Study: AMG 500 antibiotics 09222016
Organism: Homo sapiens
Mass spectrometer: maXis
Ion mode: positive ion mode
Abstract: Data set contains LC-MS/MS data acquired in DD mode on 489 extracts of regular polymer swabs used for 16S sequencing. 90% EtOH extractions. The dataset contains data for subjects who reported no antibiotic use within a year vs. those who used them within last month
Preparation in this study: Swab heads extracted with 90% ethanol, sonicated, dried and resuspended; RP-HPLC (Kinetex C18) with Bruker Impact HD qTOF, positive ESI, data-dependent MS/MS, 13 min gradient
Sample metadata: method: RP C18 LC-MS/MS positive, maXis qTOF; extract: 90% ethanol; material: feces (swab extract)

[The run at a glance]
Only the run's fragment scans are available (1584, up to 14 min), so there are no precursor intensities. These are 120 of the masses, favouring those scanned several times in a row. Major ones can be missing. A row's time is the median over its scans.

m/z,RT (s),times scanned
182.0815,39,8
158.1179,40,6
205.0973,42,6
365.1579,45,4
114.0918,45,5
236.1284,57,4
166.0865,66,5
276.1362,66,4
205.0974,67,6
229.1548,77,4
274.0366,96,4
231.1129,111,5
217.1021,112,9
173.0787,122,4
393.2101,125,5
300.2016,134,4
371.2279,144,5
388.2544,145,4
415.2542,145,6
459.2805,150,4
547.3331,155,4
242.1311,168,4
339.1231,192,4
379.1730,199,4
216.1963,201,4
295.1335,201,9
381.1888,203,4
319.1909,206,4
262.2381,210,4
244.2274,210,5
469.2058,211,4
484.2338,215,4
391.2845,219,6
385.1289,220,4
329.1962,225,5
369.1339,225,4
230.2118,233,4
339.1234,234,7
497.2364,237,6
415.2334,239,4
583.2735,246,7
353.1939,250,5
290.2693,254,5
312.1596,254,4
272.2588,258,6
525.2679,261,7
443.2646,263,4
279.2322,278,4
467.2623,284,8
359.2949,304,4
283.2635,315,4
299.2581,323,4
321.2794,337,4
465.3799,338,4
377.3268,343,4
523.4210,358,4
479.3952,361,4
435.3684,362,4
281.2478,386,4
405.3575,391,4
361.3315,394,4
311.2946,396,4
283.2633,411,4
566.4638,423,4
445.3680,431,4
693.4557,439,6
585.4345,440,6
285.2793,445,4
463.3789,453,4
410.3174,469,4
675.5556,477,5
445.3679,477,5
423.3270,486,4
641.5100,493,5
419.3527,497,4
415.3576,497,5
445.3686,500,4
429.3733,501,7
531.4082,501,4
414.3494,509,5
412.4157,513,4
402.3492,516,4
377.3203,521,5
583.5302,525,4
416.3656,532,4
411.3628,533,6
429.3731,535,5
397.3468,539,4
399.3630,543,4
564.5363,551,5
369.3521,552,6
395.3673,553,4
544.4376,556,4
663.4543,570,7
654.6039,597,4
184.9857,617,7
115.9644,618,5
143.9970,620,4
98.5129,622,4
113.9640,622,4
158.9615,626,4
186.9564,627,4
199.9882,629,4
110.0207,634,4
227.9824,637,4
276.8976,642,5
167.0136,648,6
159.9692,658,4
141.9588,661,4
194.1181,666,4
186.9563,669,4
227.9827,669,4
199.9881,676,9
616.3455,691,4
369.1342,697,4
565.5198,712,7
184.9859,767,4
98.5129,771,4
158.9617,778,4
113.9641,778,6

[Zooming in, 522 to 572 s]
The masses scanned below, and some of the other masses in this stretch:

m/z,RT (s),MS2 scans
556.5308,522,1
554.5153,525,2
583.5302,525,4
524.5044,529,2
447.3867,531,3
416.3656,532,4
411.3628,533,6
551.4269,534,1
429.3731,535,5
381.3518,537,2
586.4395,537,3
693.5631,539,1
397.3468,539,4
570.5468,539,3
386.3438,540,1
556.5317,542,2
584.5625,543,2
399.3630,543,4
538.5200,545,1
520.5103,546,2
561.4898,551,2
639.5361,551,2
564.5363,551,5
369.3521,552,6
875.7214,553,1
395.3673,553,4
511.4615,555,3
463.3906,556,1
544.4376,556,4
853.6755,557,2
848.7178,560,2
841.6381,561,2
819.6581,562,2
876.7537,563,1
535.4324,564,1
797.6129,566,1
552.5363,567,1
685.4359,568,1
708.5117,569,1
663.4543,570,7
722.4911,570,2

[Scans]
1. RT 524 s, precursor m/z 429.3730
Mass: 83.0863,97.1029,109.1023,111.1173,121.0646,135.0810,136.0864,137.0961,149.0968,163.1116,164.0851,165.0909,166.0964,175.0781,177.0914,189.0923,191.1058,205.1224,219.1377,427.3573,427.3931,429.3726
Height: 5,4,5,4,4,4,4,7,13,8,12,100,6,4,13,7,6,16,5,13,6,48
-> [M+H]+ of C29H48O2; a weak lead is CC(C)=CCCC(C)CCCC(C)CCCC1(C)CCc2c(C)c(O)c(C)c(C)c2O1 or something close to it. (p = 0.51).
Chance of each structure for C29H48O2 [M+H]+:
0.41 CC(C)=CCCC(C)CCCC(C)CCCC1(C)CCc2c(C)c(O)c(C)c(C)c2O1
0.07 Cc1c(C)c2c(c(C)c1O)CCC(C)(CCCC(C)CCCC(C)CCC1CC1C)O2
0.52 other
Peak assignments:
m/z 83.0863 C6H11+
m/z 109.1023 C8H13+
m/z 111.1173 C8H15+
m/z 121.0646 C8H9O+
m/z 135.0810 C9H11O+
m/z 137.0961 C9H13O+
m/z 149.0968 C10H13O+
m/z 163.1116 C11H15O+
m/z 165.0909 C10H13O2+
m/z 177.0914 C11H13O2+
m/z 189.0923 C12H13O2+
m/z 205.1224 C13H17O2+
m/z 219.1377 C14H19O2+
m/z 429.3726 precursor

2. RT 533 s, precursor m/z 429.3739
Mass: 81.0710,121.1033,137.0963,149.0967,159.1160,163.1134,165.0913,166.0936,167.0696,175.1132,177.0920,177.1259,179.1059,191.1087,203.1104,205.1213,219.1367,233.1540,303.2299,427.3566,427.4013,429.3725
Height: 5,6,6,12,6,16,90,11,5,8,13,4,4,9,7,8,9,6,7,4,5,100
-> The ion is C29H49O2+. A better scan would help confirm this. (p = 0.97).
Peak assignments:
m/z 137.0963 C9H13O+
m/z 149.0967 C10H13O+
m/z 165.0913 C10H13O2+
m/z 177.0920 C11H13O2+
m/z 233.1540 C15H21O2+
m/z 429.3725 precursor

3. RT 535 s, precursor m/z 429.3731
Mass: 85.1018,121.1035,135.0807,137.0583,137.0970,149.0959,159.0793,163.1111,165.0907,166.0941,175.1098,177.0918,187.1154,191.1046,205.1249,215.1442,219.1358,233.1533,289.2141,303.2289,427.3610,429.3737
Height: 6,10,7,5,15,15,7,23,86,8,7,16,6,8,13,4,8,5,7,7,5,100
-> The ion is C29H49O2+. A better scan would help confirm this. (p = 0.96).
Peak assignments:
m/z 85.1018 C6H13+
m/z 135.0807 C9H11O+
m/z 137.0970 C9H13O+
m/z 149.0959 C10H13O+
m/z 163.1111 C11H15O+
m/z 165.0907 C10H13O2+
m/z 177.0918 C11H13O2+
m/z 215.1442 C15H19O+
m/z 233.1533 C15H21O2+
m/z 429.3737 precursor

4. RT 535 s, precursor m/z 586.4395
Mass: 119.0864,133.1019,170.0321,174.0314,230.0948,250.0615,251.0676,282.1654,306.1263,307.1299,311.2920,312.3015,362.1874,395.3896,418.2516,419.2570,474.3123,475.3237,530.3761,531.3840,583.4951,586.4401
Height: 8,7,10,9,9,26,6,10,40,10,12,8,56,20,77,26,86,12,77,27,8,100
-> Ion C36H61NO3P+, likely [M+H]+ of C36H60NO3P; structure open. (p = 0.79). Class: Benzene and substituted derivatives.
Chance of each structure for C36H60NO3P [M+H]+:
0.11 CCCCN(CCCC)P(=O)(Oc1ccc(C(C)(C)C)cc1C(C)(C)C)Oc1ccc(C(C)(C)C)cc1C(C)(C)C (in silico)
0.03 CC(C)(C)c1cc(C(C)(C)C)c(OP(N)(=O)Oc2c(C(C)(C)C)cc(C(C)(C)C)cc2C(C)(C)C)c(C(C)(C)C)c1 (in silico)
0.86 other
Peak assignments:
m/z 119.0864 C9H11+
m/z 133.1019 C10H13+
m/z 174.0314 C6H9NO3P+
m/z 230.0948 C10H17NO3P+
m/z 306.1263 C16H21NO3P+
m/z 362.1874 C20H29NO3P+
m/z 418.2516 C24H37NO3P+
m/z 530.3761 C32H53NO3P+ (C4H8 lost)
m/z 531.3840 C32H54NO3P+•
m/z 586.4401 precursor

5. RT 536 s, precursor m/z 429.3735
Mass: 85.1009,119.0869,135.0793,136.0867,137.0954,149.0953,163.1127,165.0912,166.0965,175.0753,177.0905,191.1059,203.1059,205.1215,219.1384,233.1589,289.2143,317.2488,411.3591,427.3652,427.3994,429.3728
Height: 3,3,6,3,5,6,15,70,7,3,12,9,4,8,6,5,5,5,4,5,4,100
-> The ion is C29H49O2+. A better scan would help confirm this. (p = 0.96).
Peak assignments:
m/z 85.1009 C6H13+
m/z 137.0954 C9H13O+
m/z 163.1127 C11H15O+
m/z 165.0912 C10H13O2+
m/z 175.0753 C11H11O2+
m/z 177.0905 C11H13O2+
m/z 219.1384 C14H19O2+
m/z 317.2488 C21H33O2+
m/z 429.3728 precursor

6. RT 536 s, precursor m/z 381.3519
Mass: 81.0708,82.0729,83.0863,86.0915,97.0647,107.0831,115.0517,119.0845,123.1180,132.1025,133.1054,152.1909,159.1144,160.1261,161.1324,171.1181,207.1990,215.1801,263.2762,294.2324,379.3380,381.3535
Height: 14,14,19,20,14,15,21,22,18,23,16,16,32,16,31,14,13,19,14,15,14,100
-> Ion formula probably C28H45+.

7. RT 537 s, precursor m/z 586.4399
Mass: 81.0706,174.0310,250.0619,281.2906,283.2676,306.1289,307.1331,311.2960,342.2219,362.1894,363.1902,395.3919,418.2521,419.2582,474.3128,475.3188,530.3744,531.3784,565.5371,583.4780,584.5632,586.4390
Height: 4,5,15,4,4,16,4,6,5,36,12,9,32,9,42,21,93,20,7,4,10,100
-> Ion C36H61NO3P+, likely [M+H]+ of C36H60NO3P; structure open.

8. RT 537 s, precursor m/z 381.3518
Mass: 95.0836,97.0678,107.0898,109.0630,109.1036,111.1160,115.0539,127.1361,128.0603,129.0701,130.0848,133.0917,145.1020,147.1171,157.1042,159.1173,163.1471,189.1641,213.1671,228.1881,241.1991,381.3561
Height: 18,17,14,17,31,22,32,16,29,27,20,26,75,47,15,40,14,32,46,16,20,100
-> Small ions: 159.1173 C12H15+, 147.1171 C11H15+, 129.0701 C10H9+.

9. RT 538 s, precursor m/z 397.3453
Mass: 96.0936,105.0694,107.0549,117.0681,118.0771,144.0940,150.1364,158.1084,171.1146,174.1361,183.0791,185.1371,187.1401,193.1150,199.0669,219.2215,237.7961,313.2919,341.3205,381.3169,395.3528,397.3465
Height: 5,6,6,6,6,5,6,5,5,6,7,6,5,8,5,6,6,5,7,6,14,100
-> The ion is C28H45O+. A better scan would help confirm this.

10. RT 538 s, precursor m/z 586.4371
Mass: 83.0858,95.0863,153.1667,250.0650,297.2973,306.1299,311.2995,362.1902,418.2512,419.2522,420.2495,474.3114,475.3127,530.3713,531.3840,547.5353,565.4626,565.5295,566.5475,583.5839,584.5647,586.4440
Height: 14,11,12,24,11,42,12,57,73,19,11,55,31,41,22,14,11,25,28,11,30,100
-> Small ions: 83.0858 C6H11+.

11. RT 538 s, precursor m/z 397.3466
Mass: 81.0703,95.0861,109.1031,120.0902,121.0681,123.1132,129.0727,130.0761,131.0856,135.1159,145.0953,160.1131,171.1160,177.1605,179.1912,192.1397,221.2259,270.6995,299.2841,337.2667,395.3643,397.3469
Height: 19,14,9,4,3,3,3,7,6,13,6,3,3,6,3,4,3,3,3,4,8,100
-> The ion is C28H45O+.

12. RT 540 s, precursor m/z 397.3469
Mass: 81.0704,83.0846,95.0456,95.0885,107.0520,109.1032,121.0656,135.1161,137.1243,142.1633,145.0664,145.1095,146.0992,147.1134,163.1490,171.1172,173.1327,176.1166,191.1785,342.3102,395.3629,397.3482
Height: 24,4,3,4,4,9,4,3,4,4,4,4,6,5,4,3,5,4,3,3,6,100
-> The ion is C28H45O+.

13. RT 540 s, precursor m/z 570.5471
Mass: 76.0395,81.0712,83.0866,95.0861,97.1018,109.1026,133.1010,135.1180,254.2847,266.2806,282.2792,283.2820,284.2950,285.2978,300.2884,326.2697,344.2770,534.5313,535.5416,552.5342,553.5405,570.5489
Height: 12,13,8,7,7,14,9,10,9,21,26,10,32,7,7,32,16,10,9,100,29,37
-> The ion is C35H72NO4+. A better scan would help confirm this.

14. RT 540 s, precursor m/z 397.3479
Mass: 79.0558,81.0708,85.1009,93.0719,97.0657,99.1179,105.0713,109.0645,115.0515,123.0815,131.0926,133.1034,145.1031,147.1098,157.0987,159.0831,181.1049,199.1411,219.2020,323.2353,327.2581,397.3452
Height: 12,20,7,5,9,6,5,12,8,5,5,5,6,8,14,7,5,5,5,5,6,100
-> The ion is C28H45O+. A better scan would help confirm this.

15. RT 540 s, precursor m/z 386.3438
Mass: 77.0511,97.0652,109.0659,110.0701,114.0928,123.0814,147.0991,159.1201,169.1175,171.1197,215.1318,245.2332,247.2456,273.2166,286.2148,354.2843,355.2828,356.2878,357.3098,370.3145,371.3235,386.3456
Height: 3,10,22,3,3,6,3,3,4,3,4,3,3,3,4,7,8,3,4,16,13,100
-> Small ions: 97.0652 C6H9O+.

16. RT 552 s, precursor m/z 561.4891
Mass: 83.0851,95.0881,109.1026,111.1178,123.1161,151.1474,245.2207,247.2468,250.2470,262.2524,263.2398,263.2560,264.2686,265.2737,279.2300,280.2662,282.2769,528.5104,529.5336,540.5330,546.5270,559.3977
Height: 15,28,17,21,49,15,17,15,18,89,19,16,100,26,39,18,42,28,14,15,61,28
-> Ion formula probably C36H65O4+. A better scan would help confirm this. Much of the strong signal is not assigned to this ion.

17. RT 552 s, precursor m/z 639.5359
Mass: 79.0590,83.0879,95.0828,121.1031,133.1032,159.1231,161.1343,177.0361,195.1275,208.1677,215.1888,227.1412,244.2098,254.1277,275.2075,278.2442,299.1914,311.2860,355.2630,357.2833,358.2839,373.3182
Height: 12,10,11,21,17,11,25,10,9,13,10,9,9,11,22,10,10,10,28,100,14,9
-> Ion formula probably C42H71O4+. Much of the strong signal is not assigned to this ion.

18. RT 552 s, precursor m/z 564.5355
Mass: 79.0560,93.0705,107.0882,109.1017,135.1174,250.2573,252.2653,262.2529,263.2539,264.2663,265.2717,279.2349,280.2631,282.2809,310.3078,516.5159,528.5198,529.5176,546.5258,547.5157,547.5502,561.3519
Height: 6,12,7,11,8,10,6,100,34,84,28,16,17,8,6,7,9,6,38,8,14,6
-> The ion is C36H70NO3+. A better scan would help confirm this.

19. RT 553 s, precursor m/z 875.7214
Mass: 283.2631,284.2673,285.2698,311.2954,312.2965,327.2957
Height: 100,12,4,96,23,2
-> [M+H]+ of C50H98O11; a weak lead is CCCCCCCCCCCCCCCCCC(=O)OCCOCCOCCOCCOCCOCCOCCOCCOC(=O)CCCCCCCCCCCCCCC or something close to it. (p = 0.51).
Chance of each structure for C50H98O11 [M+H]+:
0.40 CCCCCCCCCCCCCCCCCC(=O)OCCOCCOCCOCCOCCOCCOCCOCCOC(=O)CCCCCCCCCCCCCCC
0.60 other
Peak assignments:
m/z 283.2631 C18H35O2+
m/z 311.2954 C20H39O2+

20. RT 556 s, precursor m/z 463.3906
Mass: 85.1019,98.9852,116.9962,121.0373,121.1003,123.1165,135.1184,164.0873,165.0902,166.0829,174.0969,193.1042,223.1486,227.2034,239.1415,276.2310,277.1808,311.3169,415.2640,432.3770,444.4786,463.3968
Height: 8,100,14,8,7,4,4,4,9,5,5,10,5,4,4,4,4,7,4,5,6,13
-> Ion formula probably C26H56O4P+. A better scan would help confirm this. (p = 0.69).
Peak assignments:
m/z 85.1019 C6H13+
m/z 98.9852 H4O4P+
m/z 239.1415 C10H24O4P+
m/z 463.3968 precursor

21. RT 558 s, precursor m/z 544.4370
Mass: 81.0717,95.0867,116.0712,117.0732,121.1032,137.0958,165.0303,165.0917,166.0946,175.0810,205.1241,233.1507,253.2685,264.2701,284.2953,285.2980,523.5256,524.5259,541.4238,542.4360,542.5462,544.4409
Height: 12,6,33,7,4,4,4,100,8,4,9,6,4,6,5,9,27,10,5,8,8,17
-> Ion C34H58NO4+, likely [M+H]+ of C34H57NO4; structure open. (p = 0.76).
Peak assignments:
m/z 95.0867 C7H11+
m/z 116.0712 C5H10NO2+
m/z 165.0917 C10H13O2+
m/z 284.2953 C18H38NO+

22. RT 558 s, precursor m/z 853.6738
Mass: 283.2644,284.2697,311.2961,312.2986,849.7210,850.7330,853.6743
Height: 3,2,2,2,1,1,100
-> The ion is C48H94NaO10+. This ion alone may not settle the call.

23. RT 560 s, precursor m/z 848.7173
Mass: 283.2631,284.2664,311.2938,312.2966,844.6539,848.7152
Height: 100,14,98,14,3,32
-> [M+NH4]+ of C48H94O10; a weak lead is CCCCCCCCCCCCCCCCCC(=O)OCCOCCOCCOCCOCCOCCOCCOC(=O)CCCCCCCCCCCCCCC or something close to it.

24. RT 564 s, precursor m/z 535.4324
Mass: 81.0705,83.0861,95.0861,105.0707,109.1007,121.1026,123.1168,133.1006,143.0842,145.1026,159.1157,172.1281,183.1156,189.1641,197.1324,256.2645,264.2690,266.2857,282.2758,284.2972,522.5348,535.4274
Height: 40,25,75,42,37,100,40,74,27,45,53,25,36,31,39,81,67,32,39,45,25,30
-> Ion formula probably C40H55+. A better scan would help confirm this.

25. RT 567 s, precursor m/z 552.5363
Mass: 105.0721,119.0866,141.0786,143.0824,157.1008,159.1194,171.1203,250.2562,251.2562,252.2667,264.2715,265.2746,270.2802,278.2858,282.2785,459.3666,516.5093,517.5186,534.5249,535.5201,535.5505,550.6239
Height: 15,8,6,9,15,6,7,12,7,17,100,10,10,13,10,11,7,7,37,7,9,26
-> The ion is C35H70NO3+. Much of the strong signal is not assigned to this ion.

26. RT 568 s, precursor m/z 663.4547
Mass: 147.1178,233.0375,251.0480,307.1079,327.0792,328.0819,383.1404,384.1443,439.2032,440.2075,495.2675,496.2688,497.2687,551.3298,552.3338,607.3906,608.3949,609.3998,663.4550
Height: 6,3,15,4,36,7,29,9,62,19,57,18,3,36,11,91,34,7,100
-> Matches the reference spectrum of Tris(2,4-di-tert-butylphenyl)phosphate. Formula C42H63O4P, ion [M+H]+, structure c1(C(C)(C)C)cc(C(C)(C)C)ccc1OP(=O)(Oc1ccc(C(C)(C)C)cc1C(C)(C)C)Oc1ccc(C(C)(C)C)cc1C(C)(C)C. Class: Organic acids and derivatives / Organic phosphoric acids and derivatives.
Peak assignments:
m/z 327.0792 C18H16O4P+
m/z 383.1404 C22H24O4P+
m/z 439.2032 C26H32O4P+
m/z 495.2675 C30H40O4P+
m/z 551.3298 C34H48O4P+
m/z 607.3906 C38H56O4P+ (C4H8 lost)
m/z 663.4550 precursor

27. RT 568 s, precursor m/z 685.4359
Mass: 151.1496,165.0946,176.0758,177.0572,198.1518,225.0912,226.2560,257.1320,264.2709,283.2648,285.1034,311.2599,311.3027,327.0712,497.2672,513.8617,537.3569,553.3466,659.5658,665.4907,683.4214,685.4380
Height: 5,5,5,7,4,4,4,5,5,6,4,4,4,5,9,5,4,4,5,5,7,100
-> Comes out with scan 26, and the two masses fit one molecule, C42H63O4P, as [M+H]+ there and [M+Na]+ here. So this ion is probably C42H63NaO4P+.

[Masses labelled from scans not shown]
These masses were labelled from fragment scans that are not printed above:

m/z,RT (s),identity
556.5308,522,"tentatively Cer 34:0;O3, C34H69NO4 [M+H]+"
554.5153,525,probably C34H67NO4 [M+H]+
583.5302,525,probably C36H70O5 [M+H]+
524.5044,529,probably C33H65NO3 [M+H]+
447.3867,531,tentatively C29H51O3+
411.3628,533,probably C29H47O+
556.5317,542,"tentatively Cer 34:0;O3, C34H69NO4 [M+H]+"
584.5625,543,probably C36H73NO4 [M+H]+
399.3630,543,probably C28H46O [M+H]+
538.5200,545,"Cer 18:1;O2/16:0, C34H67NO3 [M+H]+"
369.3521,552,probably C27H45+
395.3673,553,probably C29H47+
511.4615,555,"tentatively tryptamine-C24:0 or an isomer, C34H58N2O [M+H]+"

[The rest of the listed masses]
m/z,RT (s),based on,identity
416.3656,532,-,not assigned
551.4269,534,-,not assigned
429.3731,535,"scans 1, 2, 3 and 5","tentatively CC(C)=CCCC(C)CCCC(C)CCCC1(C)CCc2c(C)c(O)c(C)c(C)c2O1 or an isomer, C29H48O2 [M+H]+"
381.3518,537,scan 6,tentatively C28H45+
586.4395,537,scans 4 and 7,probably C36H60NO3P [M+H]+
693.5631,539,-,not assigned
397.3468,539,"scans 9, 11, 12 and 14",probably C28H45O+
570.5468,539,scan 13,probably C35H72NO4+
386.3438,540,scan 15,not assigned
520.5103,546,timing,probably [M+H-H2O]+ of the molecule that gives 538.5200 (Cer 18:1;O2/16:0)
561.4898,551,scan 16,tentatively C36H65O4+ (the spectrum may be mixed)
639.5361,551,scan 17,tentatively C42H71O4+ (the spectrum may be mixed)
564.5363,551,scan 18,probably C36H70NO3+
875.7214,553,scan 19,"tentatively CCCCCCCCCCCCCCCCCC(=O)OCCOCCOCCOCCOCCOCCOCCOCCOC(=O)CCCCCCCCCCCCCCC or an isomer, C50H98O11 [M+H]+, usually a lab contaminant"
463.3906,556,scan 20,tentatively C26H56O4P+
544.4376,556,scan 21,probably C34H57NO4 [M+H]+
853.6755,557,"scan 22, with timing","probably [M+Na]+ of the molecule that gives 848.7178 (C48H94O10), usually a lab contaminant"
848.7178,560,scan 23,"tentatively CCCCCCCCCCCCCCCCCC(=O)OCCOCCOCCOCCOCCOCCOCCOC(=O)CCCCCCCCCCCCCCC or an isomer, C48H94O10 [M+NH4]+, usually a lab contaminant"
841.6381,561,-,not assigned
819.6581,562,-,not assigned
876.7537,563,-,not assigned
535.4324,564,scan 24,tentatively C40H55+
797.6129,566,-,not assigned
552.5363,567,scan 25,probably C35H70NO3+ (the spectrum may be mixed)
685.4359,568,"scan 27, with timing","probably [M+Na]+ of the molecule that gives 663.4543 (putatively Tris(2,4-di-tert-butylphenyl)phosphate), usually a lab contaminant"
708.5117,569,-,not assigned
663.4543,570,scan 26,"putatively Tris(2,4-di-tert-butylphenyl)phosphate, C42H63O4P [M+H]+, usually a lab contaminant"
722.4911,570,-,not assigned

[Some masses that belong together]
- At 545 s, 2 masses probably come from one molecule, Cer 18:1;O2/16:0 (C34H67NO3): 538.5200 [M+H]+ and 520.5103 [M+H-H2O]+.
- At 560 s, 2 masses probably come from one molecule, tentatively CCCCCCCCCCCCCCCCCC(=O)OCCOCCOCCOCCOCCOCCOCCOC(=O)CCCCCCCCCCCCCCC or an isomer (C48H94O10), usually a lab contaminant: 848.7178 [M+NH4]+ and 853.6755 [M+Na]+.
- At 570 s, 2 masses probably come from one molecule, putatively Tris(2,4-di-tert-butylphenyl)phosphate (C42H63O4P), usually a lab contaminant: 663.4543 [M+H]+ and 685.4359 [M+Na]+.